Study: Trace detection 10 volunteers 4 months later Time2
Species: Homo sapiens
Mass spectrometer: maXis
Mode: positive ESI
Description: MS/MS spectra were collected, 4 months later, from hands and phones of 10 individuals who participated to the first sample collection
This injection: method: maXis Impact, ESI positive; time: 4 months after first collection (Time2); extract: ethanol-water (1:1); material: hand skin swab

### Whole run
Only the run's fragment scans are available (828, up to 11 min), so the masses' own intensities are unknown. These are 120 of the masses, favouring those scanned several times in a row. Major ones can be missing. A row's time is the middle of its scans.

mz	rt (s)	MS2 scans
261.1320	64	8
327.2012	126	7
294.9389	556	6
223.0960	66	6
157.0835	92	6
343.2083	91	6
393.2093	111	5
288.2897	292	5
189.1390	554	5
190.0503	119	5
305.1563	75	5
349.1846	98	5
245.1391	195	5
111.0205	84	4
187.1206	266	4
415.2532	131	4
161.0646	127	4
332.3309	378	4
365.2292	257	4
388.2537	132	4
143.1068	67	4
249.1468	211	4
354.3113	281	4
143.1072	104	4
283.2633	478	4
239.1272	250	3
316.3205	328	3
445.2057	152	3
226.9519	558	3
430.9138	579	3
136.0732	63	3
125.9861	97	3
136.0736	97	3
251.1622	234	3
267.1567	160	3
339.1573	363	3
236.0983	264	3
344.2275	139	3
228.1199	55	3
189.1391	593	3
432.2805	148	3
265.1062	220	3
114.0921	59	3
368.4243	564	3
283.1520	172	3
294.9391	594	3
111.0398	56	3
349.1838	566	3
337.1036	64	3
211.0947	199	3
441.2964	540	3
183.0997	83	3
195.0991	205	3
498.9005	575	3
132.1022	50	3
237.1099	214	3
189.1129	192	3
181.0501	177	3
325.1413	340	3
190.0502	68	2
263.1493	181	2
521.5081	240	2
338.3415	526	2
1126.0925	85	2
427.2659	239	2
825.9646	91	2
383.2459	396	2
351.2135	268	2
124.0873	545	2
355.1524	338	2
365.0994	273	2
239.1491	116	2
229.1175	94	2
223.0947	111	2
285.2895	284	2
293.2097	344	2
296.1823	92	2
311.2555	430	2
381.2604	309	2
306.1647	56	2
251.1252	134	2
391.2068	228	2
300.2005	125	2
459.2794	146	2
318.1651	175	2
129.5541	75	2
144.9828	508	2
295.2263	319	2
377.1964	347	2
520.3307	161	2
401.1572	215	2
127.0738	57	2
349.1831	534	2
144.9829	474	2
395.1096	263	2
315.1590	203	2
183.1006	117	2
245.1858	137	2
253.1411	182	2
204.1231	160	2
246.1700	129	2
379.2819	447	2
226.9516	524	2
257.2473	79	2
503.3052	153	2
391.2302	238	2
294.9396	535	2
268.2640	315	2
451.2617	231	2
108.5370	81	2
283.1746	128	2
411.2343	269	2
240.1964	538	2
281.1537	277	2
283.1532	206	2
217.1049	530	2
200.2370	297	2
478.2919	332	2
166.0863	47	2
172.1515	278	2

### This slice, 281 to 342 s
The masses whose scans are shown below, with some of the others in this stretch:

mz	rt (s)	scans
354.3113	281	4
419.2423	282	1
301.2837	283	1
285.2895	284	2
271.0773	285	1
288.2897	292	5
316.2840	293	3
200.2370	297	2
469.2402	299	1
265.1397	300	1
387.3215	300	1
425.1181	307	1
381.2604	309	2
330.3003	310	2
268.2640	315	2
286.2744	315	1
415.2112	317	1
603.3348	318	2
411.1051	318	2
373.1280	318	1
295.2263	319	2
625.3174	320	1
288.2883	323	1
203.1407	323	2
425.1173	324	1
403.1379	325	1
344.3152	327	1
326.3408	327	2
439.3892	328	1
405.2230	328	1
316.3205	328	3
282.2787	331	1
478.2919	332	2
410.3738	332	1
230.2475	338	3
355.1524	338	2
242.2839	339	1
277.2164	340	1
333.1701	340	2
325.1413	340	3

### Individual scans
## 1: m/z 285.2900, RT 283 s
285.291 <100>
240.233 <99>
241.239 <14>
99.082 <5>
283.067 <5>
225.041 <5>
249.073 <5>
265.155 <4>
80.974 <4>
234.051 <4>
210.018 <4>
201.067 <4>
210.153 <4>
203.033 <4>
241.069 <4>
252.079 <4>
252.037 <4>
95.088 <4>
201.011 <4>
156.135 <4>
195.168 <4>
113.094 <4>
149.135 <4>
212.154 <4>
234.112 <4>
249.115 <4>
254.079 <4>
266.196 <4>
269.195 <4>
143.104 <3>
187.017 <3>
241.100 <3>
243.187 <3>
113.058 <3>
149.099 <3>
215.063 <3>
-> Tentative composition C17H37N2O+.
Peaks:
- 99.082 C6H11O+ loss of C11H26N2
- 240.233 C15H30NO+ loss of C2H7N
- 285.291 C17H37N2O+ (precursor)
Candidates for C17H36N2O [M+H]+, with the chance of each:
- N-[2-(dimethylamino)ethyl]tridecanamide, CCCCCCCCCCCCC(=O)NCCN(C)C: 15%
- N-[3-(Dimethylamino)propyl]dodecanamide, CCCCCCCCCCCC(=O)NCCCN(C)C: 10%
- other: 75%

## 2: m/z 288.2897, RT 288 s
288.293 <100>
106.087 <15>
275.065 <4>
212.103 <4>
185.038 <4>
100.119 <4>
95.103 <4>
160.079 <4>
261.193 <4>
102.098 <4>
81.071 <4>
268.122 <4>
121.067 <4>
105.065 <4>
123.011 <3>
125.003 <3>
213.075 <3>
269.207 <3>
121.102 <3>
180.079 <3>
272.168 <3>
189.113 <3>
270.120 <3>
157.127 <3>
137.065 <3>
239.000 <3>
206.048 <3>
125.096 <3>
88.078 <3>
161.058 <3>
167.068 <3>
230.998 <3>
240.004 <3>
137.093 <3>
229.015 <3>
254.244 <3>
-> Tentative composition C17H38NO2+.

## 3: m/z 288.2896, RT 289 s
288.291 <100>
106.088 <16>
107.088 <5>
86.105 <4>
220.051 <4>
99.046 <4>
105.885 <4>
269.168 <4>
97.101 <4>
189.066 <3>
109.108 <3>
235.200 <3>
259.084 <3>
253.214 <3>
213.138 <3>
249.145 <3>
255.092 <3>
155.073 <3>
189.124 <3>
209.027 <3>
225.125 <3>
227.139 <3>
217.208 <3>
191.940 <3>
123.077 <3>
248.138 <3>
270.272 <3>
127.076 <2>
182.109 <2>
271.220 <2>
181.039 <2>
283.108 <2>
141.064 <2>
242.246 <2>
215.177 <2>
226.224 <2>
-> Tentative composition C17H38NO2+.

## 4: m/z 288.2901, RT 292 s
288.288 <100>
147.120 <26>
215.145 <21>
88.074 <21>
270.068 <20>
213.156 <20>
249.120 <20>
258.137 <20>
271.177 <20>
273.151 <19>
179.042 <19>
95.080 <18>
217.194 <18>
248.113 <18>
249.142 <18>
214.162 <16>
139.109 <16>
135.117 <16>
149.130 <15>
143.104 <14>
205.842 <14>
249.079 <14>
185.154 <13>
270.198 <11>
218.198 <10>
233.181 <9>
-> Tentative composition C17H38NO2+. This scan alone may not settle the call. Much of the strong signal is not assigned to this ion.

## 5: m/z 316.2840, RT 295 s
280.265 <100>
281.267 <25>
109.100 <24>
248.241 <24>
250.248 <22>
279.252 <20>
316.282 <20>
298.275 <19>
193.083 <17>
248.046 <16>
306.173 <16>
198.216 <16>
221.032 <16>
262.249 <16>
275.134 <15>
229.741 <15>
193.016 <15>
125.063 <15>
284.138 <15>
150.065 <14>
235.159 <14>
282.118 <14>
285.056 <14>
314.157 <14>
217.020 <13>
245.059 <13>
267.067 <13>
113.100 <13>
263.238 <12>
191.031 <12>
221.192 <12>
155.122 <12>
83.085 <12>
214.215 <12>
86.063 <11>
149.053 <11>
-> Tentative composition C18H38NO3+. Much of the strong signal is not assigned to this ion.

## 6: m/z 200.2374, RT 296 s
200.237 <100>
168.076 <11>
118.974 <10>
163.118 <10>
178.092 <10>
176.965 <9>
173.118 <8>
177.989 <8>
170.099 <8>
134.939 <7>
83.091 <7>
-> Tentative composition C13H30N+.

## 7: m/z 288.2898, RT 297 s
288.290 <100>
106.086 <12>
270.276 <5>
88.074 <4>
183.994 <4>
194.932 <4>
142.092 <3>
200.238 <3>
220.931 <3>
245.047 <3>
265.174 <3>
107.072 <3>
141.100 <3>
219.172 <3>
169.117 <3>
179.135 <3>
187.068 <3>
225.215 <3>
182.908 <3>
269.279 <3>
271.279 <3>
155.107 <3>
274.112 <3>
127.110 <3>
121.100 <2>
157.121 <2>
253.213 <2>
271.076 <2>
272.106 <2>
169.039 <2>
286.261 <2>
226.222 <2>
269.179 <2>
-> Tentative composition C17H38NO2+.

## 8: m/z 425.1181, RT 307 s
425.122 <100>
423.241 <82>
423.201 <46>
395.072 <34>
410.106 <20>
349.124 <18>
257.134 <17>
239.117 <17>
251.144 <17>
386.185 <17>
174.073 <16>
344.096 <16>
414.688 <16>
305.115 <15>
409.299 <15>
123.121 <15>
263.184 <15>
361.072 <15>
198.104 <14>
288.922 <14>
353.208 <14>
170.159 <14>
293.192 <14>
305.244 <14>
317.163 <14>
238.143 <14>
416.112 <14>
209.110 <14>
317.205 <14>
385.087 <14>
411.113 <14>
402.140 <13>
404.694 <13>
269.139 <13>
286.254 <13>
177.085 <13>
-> Tentative composition C21H22NaO8+. Another ion of the same compound would help confirm this. Much of the strong signal is not assigned to this ion.

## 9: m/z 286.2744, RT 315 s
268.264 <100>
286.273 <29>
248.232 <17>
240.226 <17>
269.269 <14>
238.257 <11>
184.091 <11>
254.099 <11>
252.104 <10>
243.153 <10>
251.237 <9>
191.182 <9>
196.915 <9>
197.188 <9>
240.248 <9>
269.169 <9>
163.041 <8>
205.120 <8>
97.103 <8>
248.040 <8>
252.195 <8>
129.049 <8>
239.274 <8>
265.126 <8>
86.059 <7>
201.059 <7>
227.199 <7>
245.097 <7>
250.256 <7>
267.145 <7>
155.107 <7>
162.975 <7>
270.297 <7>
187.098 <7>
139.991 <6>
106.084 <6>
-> The ion is C17H36NO2+.

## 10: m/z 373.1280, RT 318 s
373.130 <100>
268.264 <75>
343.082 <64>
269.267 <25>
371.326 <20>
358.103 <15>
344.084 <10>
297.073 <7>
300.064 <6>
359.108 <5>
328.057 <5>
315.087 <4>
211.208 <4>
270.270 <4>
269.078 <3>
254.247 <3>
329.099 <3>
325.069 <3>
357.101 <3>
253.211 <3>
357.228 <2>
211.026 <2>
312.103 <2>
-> Likely formula C20H20O7 ([M+H]+, ion C20H21O7+).

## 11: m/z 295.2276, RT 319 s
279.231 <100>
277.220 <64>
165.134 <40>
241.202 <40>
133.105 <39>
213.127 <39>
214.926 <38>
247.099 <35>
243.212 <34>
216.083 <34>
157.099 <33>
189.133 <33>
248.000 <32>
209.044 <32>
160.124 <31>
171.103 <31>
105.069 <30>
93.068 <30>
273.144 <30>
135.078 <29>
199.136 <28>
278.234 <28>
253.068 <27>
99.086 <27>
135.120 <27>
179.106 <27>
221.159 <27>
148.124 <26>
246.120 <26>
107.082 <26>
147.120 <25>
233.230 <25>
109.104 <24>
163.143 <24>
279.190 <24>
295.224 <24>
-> Tentative composition C18H31O3+. Much of the strong signal is not assigned to this ion.

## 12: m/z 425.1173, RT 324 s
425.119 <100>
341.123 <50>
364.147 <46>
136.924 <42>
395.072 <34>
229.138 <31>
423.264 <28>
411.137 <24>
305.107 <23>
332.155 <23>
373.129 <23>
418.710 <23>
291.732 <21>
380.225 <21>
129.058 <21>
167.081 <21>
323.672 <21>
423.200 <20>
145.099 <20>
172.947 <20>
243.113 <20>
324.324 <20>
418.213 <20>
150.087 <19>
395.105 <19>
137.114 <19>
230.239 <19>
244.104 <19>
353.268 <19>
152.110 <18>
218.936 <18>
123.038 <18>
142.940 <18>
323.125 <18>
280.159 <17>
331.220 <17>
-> The ion is C21H22NaO8+. Another ion of the same compound would help confirm this. Much of the strong signal is not assigned to this ion.

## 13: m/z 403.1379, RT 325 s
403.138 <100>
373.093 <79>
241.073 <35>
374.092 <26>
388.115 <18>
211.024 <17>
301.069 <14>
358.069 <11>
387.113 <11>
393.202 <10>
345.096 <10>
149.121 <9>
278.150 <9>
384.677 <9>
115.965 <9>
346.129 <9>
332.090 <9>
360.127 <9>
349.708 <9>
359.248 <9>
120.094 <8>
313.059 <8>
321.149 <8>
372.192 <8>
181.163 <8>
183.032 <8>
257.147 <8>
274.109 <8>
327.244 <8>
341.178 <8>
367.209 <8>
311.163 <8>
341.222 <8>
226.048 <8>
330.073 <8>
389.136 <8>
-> Tentatively Nobiletin, COc1ccc(-c2cc(=O)c3c(OC)c(OC)c(OC)c(OC)c3o2)cc1OC or a related isomer (C21H22O8, [M+H]+).

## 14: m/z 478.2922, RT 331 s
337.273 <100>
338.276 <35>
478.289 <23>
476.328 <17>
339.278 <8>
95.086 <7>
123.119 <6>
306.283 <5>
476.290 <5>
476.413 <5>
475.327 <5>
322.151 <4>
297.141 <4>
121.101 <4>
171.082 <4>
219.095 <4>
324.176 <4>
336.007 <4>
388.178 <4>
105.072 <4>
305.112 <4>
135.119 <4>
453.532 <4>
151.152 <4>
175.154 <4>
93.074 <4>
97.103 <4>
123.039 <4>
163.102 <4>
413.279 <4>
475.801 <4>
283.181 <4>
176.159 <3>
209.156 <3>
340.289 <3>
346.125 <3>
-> The ion is C23H45NO7P+.
Peaks:
- 95.086 C7H11+
- 121.101 C9H13+
- 171.082 C12H11O+
- 337.273 C21H37O3+ loss of C2H8NO4P
- 478.289 C23H45NO7P+ (precursor)

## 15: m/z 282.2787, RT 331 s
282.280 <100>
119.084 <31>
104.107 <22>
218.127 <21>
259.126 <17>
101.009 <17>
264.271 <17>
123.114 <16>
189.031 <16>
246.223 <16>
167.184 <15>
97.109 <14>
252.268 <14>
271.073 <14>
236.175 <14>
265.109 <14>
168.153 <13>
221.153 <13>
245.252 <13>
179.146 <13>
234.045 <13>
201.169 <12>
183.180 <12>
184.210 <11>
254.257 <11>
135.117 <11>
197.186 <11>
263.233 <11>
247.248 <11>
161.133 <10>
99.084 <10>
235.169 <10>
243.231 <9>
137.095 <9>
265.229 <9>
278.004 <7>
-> Tentative composition C18H36NO+. Much of the strong signal is not assigned to this ion.

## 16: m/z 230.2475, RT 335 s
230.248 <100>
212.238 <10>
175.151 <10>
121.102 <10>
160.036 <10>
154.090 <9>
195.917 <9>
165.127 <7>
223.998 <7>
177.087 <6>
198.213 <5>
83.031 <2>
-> Tentative composition C14H32NO+.

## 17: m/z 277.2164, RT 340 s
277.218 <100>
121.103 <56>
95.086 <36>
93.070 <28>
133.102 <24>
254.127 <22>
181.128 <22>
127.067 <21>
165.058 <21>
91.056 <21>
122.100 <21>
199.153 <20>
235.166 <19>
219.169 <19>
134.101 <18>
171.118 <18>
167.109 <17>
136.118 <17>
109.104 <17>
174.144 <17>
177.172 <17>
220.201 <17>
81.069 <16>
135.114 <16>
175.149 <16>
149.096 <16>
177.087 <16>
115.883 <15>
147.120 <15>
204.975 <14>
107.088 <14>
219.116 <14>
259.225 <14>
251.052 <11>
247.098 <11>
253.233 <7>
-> Tentative composition C18H29O2+. Much of the strong signal is not assigned to this ion.

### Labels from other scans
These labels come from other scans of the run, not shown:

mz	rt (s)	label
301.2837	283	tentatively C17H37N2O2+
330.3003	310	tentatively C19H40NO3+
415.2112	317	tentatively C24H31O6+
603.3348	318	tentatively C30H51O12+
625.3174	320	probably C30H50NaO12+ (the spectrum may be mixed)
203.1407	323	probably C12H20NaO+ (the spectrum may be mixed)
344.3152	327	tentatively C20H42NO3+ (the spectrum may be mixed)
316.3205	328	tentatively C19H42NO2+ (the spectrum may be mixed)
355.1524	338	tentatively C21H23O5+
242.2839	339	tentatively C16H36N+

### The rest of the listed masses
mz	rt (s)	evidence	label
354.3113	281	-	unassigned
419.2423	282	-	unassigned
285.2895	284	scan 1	tentatively C17H37N2O+
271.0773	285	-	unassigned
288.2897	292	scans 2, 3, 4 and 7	tentatively C17H38NO2+
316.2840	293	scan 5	tentatively C18H38NO3+ (the spectrum may be mixed)
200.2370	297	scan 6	tentatively C13H30N+
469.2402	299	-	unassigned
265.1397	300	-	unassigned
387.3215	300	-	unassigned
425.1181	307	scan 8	tentatively C21H22NaO8+ (the spectrum may be mixed)
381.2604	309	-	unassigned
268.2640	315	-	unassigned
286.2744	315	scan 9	probably C17H36NO2+
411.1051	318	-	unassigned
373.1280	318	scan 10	probably C20H20O7 [M+H]+
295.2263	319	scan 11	tentatively C18H31O3+ (the spectrum may be mixed)
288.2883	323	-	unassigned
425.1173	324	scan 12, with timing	probably [M+Na]+ of the molecule that gives 403.1379 (tentatively Nobiletin or an isomer)
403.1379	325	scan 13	tentatively Nobiletin or an isomer, C21H22O8 [M+H]+
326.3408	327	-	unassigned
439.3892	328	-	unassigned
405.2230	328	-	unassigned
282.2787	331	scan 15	tentatively C18H36NO+ (the spectrum may be mixed)
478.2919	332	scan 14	C23H45NO7P+
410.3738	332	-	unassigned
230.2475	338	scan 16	tentatively C14H32NO+
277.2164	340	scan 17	tentatively C18H29O2+ (the spectrum may be mixed)
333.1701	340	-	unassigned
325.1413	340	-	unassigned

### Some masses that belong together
- At 325 s, 2 masses probably come from one molecule, tentatively Nobiletin or an isomer (C21H22O8): 403.1379 [M+H]+ and 425.1173 [M+Na]+.